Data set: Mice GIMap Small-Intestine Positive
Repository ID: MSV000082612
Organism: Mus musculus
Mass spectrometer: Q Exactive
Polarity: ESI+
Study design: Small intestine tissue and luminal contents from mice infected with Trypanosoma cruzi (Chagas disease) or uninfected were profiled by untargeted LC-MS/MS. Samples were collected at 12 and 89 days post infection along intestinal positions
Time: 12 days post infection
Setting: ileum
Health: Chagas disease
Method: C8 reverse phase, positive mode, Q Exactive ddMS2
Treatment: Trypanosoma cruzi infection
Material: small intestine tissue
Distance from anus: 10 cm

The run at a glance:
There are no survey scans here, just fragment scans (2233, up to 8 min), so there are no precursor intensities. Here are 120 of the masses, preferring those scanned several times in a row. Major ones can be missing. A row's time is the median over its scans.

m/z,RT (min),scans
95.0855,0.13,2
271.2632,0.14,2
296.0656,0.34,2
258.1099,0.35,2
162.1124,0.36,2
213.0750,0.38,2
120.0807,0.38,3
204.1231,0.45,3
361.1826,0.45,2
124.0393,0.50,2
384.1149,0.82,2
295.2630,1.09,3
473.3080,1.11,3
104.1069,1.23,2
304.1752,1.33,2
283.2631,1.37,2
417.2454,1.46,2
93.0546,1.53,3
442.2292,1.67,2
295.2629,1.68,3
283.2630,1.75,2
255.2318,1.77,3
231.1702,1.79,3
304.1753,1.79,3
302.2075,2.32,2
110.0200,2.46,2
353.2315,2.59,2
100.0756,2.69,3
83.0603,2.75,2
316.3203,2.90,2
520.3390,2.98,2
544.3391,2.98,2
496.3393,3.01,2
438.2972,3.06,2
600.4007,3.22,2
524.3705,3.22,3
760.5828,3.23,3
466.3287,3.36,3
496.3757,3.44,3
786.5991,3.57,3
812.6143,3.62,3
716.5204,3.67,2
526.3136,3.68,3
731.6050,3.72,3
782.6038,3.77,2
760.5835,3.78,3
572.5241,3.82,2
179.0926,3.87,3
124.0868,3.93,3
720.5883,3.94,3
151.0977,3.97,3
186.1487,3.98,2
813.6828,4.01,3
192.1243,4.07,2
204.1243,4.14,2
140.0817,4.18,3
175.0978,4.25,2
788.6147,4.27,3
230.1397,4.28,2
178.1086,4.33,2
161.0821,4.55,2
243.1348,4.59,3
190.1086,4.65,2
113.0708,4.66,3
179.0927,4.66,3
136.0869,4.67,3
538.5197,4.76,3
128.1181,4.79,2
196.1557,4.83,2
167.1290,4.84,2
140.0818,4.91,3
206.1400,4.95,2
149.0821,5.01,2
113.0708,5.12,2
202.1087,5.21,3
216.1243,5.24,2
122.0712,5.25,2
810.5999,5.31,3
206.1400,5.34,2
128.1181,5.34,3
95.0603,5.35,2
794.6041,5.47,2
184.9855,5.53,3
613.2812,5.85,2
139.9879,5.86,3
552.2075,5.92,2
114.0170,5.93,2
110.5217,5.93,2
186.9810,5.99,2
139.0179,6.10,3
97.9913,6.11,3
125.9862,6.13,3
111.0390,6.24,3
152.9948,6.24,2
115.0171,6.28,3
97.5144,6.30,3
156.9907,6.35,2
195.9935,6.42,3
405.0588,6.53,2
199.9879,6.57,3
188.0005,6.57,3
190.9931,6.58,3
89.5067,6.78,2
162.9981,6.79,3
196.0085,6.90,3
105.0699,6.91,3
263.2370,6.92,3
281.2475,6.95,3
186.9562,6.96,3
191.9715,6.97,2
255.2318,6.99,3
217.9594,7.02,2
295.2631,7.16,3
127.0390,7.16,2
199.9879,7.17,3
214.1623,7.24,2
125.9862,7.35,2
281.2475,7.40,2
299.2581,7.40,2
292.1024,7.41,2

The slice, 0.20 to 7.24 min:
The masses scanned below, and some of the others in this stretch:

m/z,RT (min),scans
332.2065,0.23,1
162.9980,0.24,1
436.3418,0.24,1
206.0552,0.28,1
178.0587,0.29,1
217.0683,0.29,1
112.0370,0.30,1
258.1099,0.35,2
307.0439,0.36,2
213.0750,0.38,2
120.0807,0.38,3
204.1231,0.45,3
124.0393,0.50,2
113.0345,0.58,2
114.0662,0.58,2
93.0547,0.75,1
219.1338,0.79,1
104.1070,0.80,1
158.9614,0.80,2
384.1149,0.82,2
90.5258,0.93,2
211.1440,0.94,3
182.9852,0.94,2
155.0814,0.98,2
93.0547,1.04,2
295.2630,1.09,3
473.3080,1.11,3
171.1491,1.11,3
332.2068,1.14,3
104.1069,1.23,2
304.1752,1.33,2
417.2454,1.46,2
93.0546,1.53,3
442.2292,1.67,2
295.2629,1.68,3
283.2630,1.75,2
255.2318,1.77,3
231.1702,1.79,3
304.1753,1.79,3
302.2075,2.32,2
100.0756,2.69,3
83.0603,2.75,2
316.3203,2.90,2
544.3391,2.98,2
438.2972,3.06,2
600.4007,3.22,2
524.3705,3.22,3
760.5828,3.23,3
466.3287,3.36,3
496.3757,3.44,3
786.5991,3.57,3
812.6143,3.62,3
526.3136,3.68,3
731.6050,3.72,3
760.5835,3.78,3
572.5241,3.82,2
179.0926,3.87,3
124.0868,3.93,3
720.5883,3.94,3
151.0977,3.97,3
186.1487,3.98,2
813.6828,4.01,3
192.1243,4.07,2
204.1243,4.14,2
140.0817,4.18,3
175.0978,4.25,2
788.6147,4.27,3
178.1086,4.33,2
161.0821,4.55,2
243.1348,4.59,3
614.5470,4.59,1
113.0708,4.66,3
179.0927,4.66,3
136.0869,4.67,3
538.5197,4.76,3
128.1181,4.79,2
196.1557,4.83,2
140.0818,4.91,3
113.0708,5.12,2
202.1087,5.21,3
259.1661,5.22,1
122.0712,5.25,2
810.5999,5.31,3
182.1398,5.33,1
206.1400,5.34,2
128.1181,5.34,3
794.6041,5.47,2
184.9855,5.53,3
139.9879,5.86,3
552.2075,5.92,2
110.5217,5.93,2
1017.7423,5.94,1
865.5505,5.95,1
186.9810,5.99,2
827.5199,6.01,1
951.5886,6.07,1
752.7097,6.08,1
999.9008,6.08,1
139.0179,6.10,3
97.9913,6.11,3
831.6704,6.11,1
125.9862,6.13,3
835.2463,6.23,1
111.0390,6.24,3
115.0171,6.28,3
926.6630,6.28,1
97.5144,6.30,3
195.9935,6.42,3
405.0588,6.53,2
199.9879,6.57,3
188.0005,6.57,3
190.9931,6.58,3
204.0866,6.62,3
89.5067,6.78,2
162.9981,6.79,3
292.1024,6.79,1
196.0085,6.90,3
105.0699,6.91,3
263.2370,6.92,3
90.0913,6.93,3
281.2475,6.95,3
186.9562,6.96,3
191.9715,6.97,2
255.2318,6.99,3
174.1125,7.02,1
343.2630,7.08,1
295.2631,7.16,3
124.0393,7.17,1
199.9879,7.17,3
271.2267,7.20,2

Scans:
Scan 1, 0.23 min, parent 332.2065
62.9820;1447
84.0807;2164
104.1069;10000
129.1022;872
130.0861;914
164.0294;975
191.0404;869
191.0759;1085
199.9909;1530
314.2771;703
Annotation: Small ions: 130.0861 C6H12NO2+, 129.1022 C6H13N2O+, 104.1069 C5H14NO+, 84.0807 C5H10N+. Tentative formulas, best first: C16H30NO6+ 0.11. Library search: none.

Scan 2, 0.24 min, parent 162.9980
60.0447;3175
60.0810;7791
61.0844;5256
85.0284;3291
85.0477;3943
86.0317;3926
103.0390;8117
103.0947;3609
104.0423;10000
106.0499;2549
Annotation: Formula: undetermined. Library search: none.

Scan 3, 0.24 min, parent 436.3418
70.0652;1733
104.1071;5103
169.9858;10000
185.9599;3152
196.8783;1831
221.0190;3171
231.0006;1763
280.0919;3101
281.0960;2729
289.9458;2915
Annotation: The ion is C26H46NO4+. This scan alone may not settle the call. Much of the strong signal is not assigned to this ion.

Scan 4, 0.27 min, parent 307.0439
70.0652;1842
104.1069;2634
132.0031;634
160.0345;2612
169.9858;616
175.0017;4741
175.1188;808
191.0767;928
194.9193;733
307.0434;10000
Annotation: Precursor loses C5H8O4 to 175.0017. Small ions: 104.1069 C5H14NO+, 70.0652 C4H8N+. Formula: undetermined. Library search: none.

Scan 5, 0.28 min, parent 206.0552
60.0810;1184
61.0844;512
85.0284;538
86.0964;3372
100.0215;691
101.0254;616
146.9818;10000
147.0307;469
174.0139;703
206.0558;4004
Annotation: [M+Na]+ of C5H14NO4P, probably Phosphocholine, C[N+](C)(C)CCOP(=O)([O-])O.
Peaks: 206.0558: C5H14NNaO4P+ (precursor); 146.9818: C2H5NaO4P+; 86.0964: C5H12N+; 60.0810: C3H10N+ protonated trimethylamine
Candidates for C5H14NO4P [M+Na]+, with the chance of each: Phosphocholine, C[N+](C)(C)CCOP(=O)([O-])O: 72%; something else: 28%

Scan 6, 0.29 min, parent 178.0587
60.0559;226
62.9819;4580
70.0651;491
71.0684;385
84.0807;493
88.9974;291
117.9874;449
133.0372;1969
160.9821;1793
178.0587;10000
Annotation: The ion is C6H9N3NaO2+.

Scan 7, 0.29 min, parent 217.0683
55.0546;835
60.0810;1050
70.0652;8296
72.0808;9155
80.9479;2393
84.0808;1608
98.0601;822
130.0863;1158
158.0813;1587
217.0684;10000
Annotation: Small ions: 98.0601 C5H8NO+, 70.0652 C4H8N+, 55.0546 C4H7+. Formula: undetermined. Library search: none.

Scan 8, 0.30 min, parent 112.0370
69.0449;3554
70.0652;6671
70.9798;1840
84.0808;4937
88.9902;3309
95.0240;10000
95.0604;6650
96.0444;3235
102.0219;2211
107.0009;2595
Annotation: Tentative composition C3H7NNaO2+. Another ion of the same compound would help confirm this.

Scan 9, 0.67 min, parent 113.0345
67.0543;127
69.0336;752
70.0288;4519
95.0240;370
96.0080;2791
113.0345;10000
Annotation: [M+H]+ of C4H4N2O2; a weak lead is Uracil, O=c1cc[nH]c(=O)[nH]1 or something close to it. Likely class: Diazines.
Peaks: 113.0345: C4H5N2O2+ (precursor); 96.0080: C4H2NO2+; 95.0240: C4H3N2O+; 70.0288: C3H4NO+
Candidates for C4H4N2O2 [M+H]+, with the chance of each: Uracil, O=c1cc[nH]c(=O)[nH]1: 40%; something else: 60%

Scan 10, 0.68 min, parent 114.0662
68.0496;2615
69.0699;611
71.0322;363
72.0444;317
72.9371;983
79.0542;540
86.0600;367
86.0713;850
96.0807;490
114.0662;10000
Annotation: The ion is C4H8N3O+.

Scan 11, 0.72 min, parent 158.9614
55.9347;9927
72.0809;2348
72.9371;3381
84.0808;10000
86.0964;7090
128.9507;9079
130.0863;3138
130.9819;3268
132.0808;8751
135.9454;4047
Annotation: Likely salt cluster ion. This scan alone may not settle the call.

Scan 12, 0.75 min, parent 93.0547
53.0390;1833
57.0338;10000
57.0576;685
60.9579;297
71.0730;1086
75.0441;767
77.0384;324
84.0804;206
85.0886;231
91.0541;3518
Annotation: [M+H]+ of C3H8O3, probably Glycerol, OCC(O)CO. Likely class: Organooxygen compounds.
Peaks: 75.0441: C3H7O2+; 57.0338: C3H5O+
Candidates for C3H8O3 [M+H]+, with the chance of each: Glycerol, OCC(O)CO: 79%; something else: 21%

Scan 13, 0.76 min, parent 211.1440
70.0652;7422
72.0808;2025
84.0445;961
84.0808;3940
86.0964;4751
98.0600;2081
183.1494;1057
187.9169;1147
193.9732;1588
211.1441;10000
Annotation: Likely Cyclo(proline-leucine), CC(C)CC1NC(=O)C2CCCN2C1=O or a close isomer (C11H18N2O2, [M+H]+). Likely class: Carboxylic acids and derivatives.
Peaks: 211.1441: C11H19N2O2+ (precursor); 183.1494: C10H19N2O+; 98.0600: C5H8NO+; 86.0964: C5H12N+; 84.0808: C5H10N+; 84.0445: C4H6NO+; 72.0808: C4H10N+; 70.0652: C4H8N+
Candidates for C11H18N2O2 [M+H]+, with the chance of each: Cyclo(proline-leucine), CC(C)CC1NC(=O)C2CCCN2C1=O: 35%; something else: 65%

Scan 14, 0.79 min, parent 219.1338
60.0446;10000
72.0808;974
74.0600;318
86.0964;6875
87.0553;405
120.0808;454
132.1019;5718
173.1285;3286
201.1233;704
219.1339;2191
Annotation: Ion C9H19N2O4+, likely [M+H]+ of C9H18N2O4; structure open. Likely class: Carboxylic acids and derivatives.
Peaks: 219.1339: C9H19N2O4+ (precursor); 201.1233: C9H17N2O3+; 173.1285: C8H17N2O2+; 132.1019: C6H14NO2+; 120.0808: C8H10N+; 87.0553: C3H7N2O+; 86.0964: C5H12N+; 72.0808: C4H10N+; 60.0446: C2H6NO+

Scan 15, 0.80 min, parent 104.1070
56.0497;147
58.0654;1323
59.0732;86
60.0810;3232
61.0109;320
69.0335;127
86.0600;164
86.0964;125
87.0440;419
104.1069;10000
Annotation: [M]+ of C5H14NO; a weak lead is Choline, C[N+](C)(C)CCO or something close to it. Likely class: Organonitrogen compounds.
Peaks: 104.1069: C5H14NO+ (precursor); 60.0810: C3H10N+; 58.0654: C3H8N+; 56.0497: C3H6N+
Candidates for C5H14NO [M]+, with the chance of each: Choline, C[N+](C)(C)CCO: 47%; something else: 53%

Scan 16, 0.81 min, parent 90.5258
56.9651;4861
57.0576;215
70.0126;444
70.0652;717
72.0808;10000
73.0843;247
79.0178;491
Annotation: Formula: undetermined. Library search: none.

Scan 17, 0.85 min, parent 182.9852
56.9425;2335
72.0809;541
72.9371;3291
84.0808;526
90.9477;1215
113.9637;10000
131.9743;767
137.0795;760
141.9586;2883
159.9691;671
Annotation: Likely inorganic or metal-containing ion.

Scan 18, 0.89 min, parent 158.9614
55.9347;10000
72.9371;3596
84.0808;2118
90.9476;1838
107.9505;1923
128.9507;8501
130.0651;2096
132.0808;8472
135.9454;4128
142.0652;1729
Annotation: Likely salt cluster ion.

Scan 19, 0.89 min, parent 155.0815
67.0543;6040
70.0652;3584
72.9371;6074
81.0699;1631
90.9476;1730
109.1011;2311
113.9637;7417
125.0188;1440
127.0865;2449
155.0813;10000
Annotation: Tentative composition C7H11N2O2+.

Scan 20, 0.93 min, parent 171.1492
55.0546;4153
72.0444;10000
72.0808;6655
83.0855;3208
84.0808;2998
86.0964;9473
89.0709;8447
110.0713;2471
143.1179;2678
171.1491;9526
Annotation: Ion C9H19N2O+, likely [M+H]+ of C9H18N2O; structure open.
Peaks: 171.1491: C9H19N2O+ (precursor); 143.1179: C7H15N2O+; 89.0709: C3H9N2O+; 86.0964: C5H12N+; 84.0808: C5H10N+; 83.0855: C6H11+; 72.0808: C4H10N+; 72.0444: C3H6NO+; 55.0546: C4H7+
Candidates for C9H18N2O [M+H]+, with the chance of each: 3-Cyclohexyl-1,1-dimethylurea, CN(C)C(=O)NC1CCCCC1: 15%; [(E)-hex-2-enyl] N,N-dimethylcarbamimidate, CCCC=CCOC(=N)N(C)C: 4%; something else: 81%

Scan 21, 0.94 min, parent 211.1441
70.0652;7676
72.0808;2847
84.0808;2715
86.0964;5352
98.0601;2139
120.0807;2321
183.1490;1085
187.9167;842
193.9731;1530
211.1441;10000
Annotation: Likely Cyclo(proline-leucine), CC(C)CC1NC(=O)C2CCCN2C1=O or a close isomer (C11H18N2O2, [M+H]+). Likely class: Carboxylic acids and derivatives.
Peaks: 211.1441: C11H19N2O2+ (precursor); 183.1490: C10H19N2O+; 120.0807: C8H10N+; 98.0601: C5H8NO+; 86.0964: C5H12N+; 84.0808: C5H10N+; 72.0808: C4H10N+; 70.0652: C4H8N+
Candidates for C11H18N2O2 [M+H]+, with the chance of each: Cyclo(proline-leucine), CC(C)CC1NC(=O)C2CCCN2C1=O: 35%; something else: 65%

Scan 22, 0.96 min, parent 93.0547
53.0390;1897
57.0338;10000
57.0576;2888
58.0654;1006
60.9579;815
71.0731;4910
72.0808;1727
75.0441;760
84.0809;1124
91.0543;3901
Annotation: Precursor loses 2 H2O to 57.0338. Small ions: 75.0441 C3H7O2+, 58.0654 C3H8N+. Formula: undetermined. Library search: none.

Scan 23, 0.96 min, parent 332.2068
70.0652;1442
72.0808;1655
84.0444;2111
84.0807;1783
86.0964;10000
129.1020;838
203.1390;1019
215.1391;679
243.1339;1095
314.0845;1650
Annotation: Ion C16H30NO6+, likely [M+H]+ of C16H29NO6; structure open. This scan alone may not settle the call.
Peaks: 86.0964: C5H12N+; 84.0807: C5H10N+; 84.0444: C4H6NO+; 72.0808: C4H10N+; 70.0652: C4H8N+
Candidates for C16H29NO6 [M+H]+, with the chance of each: 3-hydroxyundecanoyl glutamic acid, CCCCCCCCC(O)CC(=O)NC(CCC(=O)O)C(=O)O (in silico): 12%; something else: 88%

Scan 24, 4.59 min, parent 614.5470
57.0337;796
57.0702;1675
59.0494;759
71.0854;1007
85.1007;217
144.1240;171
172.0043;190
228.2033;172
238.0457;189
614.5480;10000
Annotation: Tentatively the lipid Cer 38:2;O2 (C38H73NO3, [M+Na]+). Another ion of the same compound would help confirm this.
Peaks: 614.5480: C38H73NNaO3+ (precursor); 85.1007: C6H13+; 71.0854: C5H11+; 59.0494: C3H7O+; 57.0702: C4H9+; 57.0337: C3H5O+

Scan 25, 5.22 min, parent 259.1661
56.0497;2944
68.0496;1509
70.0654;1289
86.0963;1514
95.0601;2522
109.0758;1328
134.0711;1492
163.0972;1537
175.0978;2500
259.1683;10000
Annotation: Small ions: 134.0711 C7H8N3+, 109.0758 C6H9N2+, 95.0601 C5H7N2+, 86.0963 C5H12N+, 70.0654 C4H8N+, 68.0496 C4H6N+, 56.0497 C3H6N+. Tentative formulas, best first: C13H19N6+ 0.17. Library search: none.

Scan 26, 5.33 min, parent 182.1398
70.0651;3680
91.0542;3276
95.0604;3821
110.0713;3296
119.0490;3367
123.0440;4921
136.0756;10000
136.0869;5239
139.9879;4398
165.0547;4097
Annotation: Tentative composition C8H16N5+.
Peaks: 136.0869: C7H10N3+; 110.0713: C5H8N3+; 95.0604: C5H7N2+; 70.0651: C4H8N+

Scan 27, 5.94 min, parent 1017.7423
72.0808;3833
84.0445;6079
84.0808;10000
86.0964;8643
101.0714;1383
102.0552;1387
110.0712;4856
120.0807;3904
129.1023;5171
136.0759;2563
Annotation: Small ions: 136.0759 C8H10NO+, 129.1023 C6H13N2O+, 120.0807 C8H10N+, 110.0712 C5H8N3+, 102.0552 C4H8NO2+, 101.0714 C4H9N2O+, 86.0964 C5H12N+, 84.0808 C5H10N+, 84.0445 C4H6NO+, 72.0808 C4H10N+. Formula: undetermined. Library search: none.

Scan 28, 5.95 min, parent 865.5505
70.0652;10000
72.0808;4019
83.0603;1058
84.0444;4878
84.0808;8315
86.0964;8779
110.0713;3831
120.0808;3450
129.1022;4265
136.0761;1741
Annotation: Small ions: 136.0761 C8H10NO+, 129.1022 C6H13N2O+, 120.0808 C8H10N+, 110.0713 C5H8N3+, 86.0964 C5H12N+, 84.0808 C5H10N+, 84.0444 C4H6NO+, 83.0603 C4H7N2+, 72.0808 C4H10N+, 70.0652 C4H8N+. Formula: undetermined. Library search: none.

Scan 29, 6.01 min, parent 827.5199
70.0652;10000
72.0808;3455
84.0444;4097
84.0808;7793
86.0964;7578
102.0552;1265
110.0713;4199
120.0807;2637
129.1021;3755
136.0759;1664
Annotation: Small ions: 136.0759 C8H10NO+, 129.1021 C6H13N2O+, 120.0807 C8H10N+, 110.0713 C5H8N3+, 102.0552 C4H8NO2+, 86.0964 C5H12N+, 84.0808 C5H10N+, 84.0444 C4H6NO+, 72.0808 C4H10N+, 70.0652 C4H8N+. Formula: undetermined. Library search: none.

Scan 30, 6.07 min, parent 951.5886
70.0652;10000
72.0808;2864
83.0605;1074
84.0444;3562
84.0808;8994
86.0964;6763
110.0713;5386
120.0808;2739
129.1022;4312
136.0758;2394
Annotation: Small ions: 136.0758 C8H10NO+, 129.1022 C6H13N2O+, 120.0808 C8H10N+, 110.0713 C5H8N3+, 86.0964 C5H12N+, 84.0808 C5H10N+, 84.0444 C4H6NO+, 83.0605 C4H7N2+, 72.0808 C4H10N+, 70.0652 C4H8N+. Formula: undetermined. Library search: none.

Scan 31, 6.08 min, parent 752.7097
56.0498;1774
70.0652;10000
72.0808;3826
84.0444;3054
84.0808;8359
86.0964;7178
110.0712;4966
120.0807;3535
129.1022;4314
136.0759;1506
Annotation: Small ions: 136.0759 C8H10NO+, 129.1022 C6H13N2O+, 120.0807 C8H10N+, 110.0712 C5H8N3+, 86.0964 C5H12N+, 84.0808 C5H10N+, 84.0444 C4H6NO+, 72.0808 C4H10N+, 70.0652 C4H8N+, 56.0498 C3H6N+. Tentative formulas, best first: C47H94NO5+ 0.19. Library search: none.

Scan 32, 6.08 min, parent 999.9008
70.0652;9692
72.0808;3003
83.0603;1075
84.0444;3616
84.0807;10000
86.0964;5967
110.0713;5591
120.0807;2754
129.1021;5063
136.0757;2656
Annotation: Small ions: 136.0757 C8H10NO+, 129.1021 C6H13N2O+, 120.0807 C8H10N+, 110.0713 C5H8N3+, 86.0964 C5H12N+, 84.0807 C5H10N+, 84.0444 C4H6NO+, 83.0603 C4H7N2+, 72.0808 C4H10N+, 70.0652 C4H8N+. Formula: undetermined. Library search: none.

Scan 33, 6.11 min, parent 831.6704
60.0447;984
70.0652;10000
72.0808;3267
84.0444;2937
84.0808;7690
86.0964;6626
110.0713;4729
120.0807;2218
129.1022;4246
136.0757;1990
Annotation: Small ions: 136.0757 C8H10NO+, 129.1022 C6H13N2O+, 120.0807 C8H10N+, 110.0713 C5H8N3+, 86.0964 C5H12N+, 84.0808 C5H10N+, 84.0444 C4H6NO+, 72.0808 C4H10N+, 70.0652 C4H8N+, 60.0447 C2H6NO+. Formula: undetermined. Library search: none.

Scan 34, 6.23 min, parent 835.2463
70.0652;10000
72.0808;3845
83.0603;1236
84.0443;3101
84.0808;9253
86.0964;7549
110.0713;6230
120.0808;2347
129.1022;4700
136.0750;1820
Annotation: Small ions: 129.1022 C6H13N2O+, 120.0808 C8H10N+, 110.0713 C5H8N3+, 86.0964 C5H12N+, 84.0808 C5H10N+, 84.0443 C4H6NO+, 83.0603 C4H7N2+, 72.0808 C4H10N+, 70.0652 C4H8N+. Formula: undetermined. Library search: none.

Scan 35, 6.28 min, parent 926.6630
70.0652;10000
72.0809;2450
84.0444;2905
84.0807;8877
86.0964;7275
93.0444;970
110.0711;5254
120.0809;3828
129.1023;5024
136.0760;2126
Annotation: Small ions: 136.0760 C8H10NO+, 129.1023 C6H13N2O+, 120.0809 C8H10N+, 110.0711 C5H8N3+, 93.0444 C5H5N2+, 86.0964 C5H12N+, 84.0807 C5H10N+, 84.0444 C4H6NO+, 72.0809 C4H10N+, 70.0652 C4H8N+. Formula: undetermined. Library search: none.

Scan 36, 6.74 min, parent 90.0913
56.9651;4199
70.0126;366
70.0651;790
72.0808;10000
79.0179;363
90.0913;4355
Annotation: Ion C4H12NO+, likely [M+H]+ of C4H11NO; structure open. Likely class: Organonitrogen compounds.
Peaks: 90.0913: C4H12NO+ (precursor); 72.0808: C4H10N+
Candidates for C4H11NO [M+H]+, with the chance of each: Dimethylethanolamine, CN(C)CCO: 50%; something else: 50%

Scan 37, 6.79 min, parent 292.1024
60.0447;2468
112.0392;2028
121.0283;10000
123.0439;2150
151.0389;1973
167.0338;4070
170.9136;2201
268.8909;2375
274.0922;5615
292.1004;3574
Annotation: The ion is C11H18NO8+. Likely class: Organooxygen compounds.
Peaks: 292.1004: C11H18NO8+ (precursor); 274.0922: C11H16NO7+; 167.0338: C8H7O4+; 151.0389: C8H7O3+; 123.0439: C7H7O2+; 121.0283: C7H5O2+; 112.0392: C5H6NO2+; 60.0447: C2H6NO+

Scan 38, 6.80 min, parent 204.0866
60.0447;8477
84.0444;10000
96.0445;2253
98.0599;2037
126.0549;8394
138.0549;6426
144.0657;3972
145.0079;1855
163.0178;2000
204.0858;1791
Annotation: The ion is C8H14NO5+. Likely class: Organooxygen compounds.
Peaks: 204.0858: C8H14NO5+ (precursor); 144.0657: C6H10NO3+; 138.0549: C7H8NO2+; 126.0549: C6H8NO2+; 98.0599: C5H8NO+; 96.0445: C5H6NO+; 84.0444: C4H6NO+; 60.0447: C2H6NO+

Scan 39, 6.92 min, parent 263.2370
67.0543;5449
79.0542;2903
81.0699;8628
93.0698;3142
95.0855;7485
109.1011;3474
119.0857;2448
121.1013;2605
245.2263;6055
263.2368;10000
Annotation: The ion is C18H31O+.
Peaks: 263.2368: C18H31O+ (precursor); 245.2263: C18H29+; 121.1013: C9H13+; 119.0857: C9H11+; 109.1011: C8H13+; 95.0855: C7H11+; 93.0698: C7H9+; 81.0699: C6H9+; 79.0542: C6H7+; 67.0543: C5H7+

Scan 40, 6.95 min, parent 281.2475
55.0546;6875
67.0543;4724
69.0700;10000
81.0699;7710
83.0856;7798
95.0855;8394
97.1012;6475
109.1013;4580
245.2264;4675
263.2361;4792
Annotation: The ion is C18H33O2+. Likely class: Fatty Acyls.
Peaks: 263.2361: C18H31O+; 245.2264: C18H29+; 109.1013: C8H13+; 97.1012: C7H13+; 95.0855: C7H11+; 83.0856: C6H11+; 81.0699: C6H9+; 69.0700: C5H9+; 67.0543: C5H7+; 55.0546: C4H7+

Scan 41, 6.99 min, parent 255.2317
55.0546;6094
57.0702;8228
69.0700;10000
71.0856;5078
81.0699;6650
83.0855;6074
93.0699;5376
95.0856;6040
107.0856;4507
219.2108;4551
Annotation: The ion is C16H31O2+. Likely class: Fatty Acyls.
Peaks: 219.2108: C16H27+; 107.0856: C8H11+; 95.0856: C7H11+; 93.0699: C7H9+; 83.0855: C6H11+; 81.0699: C6H9+; 71.0856: C5H11+; 69.0700: C5H9+; 57.0702: C4H9+; 55.0546: C4H7+

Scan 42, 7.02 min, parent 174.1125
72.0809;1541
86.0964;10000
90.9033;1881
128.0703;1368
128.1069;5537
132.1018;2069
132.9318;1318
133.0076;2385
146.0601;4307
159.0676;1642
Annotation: Ion C8H16NO3+, likely [M+H]+ of C8H15NO3; structure open. Likely class: Carboxylic acids and derivatives.
Peaks: 132.1018: C6H14NO2+; 128.1069: C7H14NO+; 128.0703: C6H10NO2+; 86.0964: C5H12N+; 72.0809: C4H10N+
Candidates for C8H15NO3 [M+H]+, with the chance of each: N-acetyl-l-leucine, CC(=O)NC(CC(C)C)C(=O)O: 42%; N-Acetyl-allo-isoleucine, CCC(C)C(NC(C)=O)C(=O)O: 25%; N-acetyl-d-norleucine, CCCCC(NC(C)=O)C(=O)O: 5%; something else: 28%

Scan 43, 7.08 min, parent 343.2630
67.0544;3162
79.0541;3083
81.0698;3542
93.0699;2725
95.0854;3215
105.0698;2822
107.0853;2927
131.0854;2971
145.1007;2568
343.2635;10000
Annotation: Level 4: C23H35O2+.
Peaks: 343.2635: C23H35O2+ (precursor); 145.1007: C11H13+; 131.0854: C10H11+; 107.0853: C8H11+; 105.0698: C8H9+; 95.0854: C7H11+; 93.0699: C7H9+; 81.0698: C6H9+; 79.0541: C6H7+; 67.0544: C5H7+

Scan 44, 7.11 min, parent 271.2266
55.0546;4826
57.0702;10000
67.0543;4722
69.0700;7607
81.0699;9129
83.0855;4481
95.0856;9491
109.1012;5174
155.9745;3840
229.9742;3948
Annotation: The ion is C16H31O3+.
Peaks: 109.1012: C8H13+; 95.0856: C7H11+; 83.0855: C6H11+; 81.0699: C6H9+; 69.0700: C5H9+; 67.0543: C5H7+; 57.0702: C4H9+; 55.0546: C4H7+

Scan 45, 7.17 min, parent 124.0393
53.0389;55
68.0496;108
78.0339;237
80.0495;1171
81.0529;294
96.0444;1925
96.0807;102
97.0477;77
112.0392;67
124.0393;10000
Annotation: [M+H]+ of nicotinic acid (C6H5NO2); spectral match. OC(=O)c1cccnc1 Alternative with the same formula: Isonicotinic acid (O=C(O)c1ccncc1).
Peaks: 124.0393: C6H6NO2+ (precursor); 96.0444: C5H6NO+; 80.0495: C5H6N+; 78.0339: C5H4N+; 68.0496: C4H6N+; 53.0389: C4H5+

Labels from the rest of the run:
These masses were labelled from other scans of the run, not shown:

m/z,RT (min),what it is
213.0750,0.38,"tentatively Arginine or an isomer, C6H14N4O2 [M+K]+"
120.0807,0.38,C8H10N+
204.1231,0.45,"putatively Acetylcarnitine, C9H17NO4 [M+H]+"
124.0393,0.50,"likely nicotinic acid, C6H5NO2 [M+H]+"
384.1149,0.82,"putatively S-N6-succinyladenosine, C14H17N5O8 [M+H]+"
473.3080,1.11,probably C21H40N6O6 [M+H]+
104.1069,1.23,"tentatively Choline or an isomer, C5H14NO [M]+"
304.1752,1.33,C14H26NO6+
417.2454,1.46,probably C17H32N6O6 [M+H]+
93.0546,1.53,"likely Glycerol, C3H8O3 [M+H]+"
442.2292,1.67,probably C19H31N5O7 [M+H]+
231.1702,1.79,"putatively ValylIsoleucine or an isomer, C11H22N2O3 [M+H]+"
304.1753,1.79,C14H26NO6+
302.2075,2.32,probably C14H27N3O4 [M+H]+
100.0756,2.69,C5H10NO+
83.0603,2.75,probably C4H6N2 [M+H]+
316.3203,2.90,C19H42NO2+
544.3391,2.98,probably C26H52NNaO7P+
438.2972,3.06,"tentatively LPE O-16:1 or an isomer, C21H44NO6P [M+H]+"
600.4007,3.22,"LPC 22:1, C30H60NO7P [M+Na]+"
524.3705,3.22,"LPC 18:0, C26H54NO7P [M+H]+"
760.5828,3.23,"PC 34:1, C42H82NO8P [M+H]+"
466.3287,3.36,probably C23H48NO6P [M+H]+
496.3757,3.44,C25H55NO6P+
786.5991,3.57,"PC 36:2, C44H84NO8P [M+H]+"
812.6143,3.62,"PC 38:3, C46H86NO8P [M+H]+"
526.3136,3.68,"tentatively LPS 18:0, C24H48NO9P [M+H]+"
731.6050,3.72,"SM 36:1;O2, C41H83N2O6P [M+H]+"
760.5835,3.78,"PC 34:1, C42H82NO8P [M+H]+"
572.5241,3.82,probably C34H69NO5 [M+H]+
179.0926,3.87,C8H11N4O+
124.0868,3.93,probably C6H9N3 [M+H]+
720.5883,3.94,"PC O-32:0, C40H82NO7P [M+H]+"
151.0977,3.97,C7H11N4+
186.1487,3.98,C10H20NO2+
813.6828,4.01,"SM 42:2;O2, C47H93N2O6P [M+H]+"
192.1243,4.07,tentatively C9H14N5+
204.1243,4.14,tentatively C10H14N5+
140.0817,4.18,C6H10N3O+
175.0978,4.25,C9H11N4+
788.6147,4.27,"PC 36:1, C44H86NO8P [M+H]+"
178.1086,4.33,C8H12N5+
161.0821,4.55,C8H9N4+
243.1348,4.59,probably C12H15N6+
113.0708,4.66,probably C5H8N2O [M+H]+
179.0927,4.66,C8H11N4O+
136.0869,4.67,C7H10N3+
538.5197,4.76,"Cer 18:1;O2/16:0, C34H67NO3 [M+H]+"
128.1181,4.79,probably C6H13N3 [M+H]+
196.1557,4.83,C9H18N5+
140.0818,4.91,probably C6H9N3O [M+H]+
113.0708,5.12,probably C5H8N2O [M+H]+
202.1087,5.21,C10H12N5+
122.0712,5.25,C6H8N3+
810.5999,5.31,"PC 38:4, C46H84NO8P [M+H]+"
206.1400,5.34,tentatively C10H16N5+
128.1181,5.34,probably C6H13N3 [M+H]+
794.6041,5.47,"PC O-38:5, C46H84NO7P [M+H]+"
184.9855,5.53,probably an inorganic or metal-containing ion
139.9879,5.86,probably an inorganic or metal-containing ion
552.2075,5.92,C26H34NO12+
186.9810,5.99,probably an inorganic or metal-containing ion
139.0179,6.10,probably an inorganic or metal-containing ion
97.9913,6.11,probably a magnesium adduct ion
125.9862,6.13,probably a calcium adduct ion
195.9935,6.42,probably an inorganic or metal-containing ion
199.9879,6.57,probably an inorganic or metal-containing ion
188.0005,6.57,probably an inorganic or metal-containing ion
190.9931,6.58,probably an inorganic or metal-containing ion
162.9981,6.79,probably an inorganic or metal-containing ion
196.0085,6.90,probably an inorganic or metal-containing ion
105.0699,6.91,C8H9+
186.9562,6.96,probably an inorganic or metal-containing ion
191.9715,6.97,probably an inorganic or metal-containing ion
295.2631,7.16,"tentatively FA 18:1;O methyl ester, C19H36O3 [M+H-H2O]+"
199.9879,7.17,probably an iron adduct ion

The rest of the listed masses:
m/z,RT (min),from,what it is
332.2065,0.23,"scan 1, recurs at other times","unknown (perhaps background, or a peak's tail)"
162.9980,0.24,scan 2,unknown
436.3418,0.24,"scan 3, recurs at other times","probably C26H46NO4+ (the spectrum may be mixed) (perhaps background, or a peak's tail)"
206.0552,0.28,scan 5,"likely Phosphocholine, C5H14NO4P [M+Na]+"
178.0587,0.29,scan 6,probably C6H9N3NaO2+
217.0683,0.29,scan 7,unknown
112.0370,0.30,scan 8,tentatively C3H7NNaO2+
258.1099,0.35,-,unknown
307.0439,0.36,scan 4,unknown
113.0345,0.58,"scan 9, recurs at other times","tentatively Uracil or an isomer, C4H4N2O2 [M+H]+ (perhaps background, or a peak's tail)"
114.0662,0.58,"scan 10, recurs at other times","probably C4H8N3O+ (perhaps background, or a peak's tail)"
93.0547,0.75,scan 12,"likely Glycerol, C3H8O3 [M+H]+"
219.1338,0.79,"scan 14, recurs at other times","probably C9H18N2O4 [M+H]+ (perhaps background, or a peak's tail)"
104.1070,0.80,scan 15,"tentatively Choline or an isomer, C5H14NO [M]+"
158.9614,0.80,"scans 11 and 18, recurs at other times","probably a salt cluster ion (perhaps background, or a peak's tail)"
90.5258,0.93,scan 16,unknown
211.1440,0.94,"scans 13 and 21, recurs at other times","likely Cyclo(proline-leucine) or an isomer, C11H18N2O2 [M+H]+ (perhaps background, or a peak's tail)"
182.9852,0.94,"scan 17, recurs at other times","probably an inorganic or metal-containing ion (perhaps background, or a peak's tail)"
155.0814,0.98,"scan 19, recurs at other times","tentatively C7H11N2O2+ (perhaps background, or a peak's tail)"
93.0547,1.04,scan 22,unknown
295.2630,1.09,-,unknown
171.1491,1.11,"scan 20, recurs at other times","probably C9H18N2O [M+H]+ (perhaps background, or a peak's tail)"
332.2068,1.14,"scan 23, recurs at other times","probably C16H29NO6 [M+H]+ (perhaps background, or a peak's tail)"
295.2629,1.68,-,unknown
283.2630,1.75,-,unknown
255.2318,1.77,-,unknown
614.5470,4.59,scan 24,"tentatively Cer 38:2;O2, C38H73NO3 [M+Na]+"
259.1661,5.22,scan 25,unknown
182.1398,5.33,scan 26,tentatively C8H16N5+
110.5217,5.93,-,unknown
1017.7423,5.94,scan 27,unknown
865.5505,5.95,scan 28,unknown
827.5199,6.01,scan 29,unknown
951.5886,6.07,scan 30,unknown
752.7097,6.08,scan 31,unknown
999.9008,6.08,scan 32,unknown
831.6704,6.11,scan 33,unknown
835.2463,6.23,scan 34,unknown
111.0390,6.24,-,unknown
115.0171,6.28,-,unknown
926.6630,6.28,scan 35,unknown
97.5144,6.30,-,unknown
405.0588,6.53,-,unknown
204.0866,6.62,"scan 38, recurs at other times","C8H14NO5+ (perhaps background, or a peak's tail)"
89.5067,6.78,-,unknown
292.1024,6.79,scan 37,C11H18NO8+
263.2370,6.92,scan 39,C18H31O+
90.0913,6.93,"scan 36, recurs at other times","probably C4H11NO [M+H]+ (perhaps background, or a peak's tail)"
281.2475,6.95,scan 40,C18H33O2+
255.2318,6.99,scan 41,C16H31O2+
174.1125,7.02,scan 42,probably C8H15NO3 [M+H]+
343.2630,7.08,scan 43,C23H35O2+
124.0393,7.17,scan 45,"putatively nicotinic acid or an isomer, C6H5NO2 [M+H]+"
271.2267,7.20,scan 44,C16H31O3+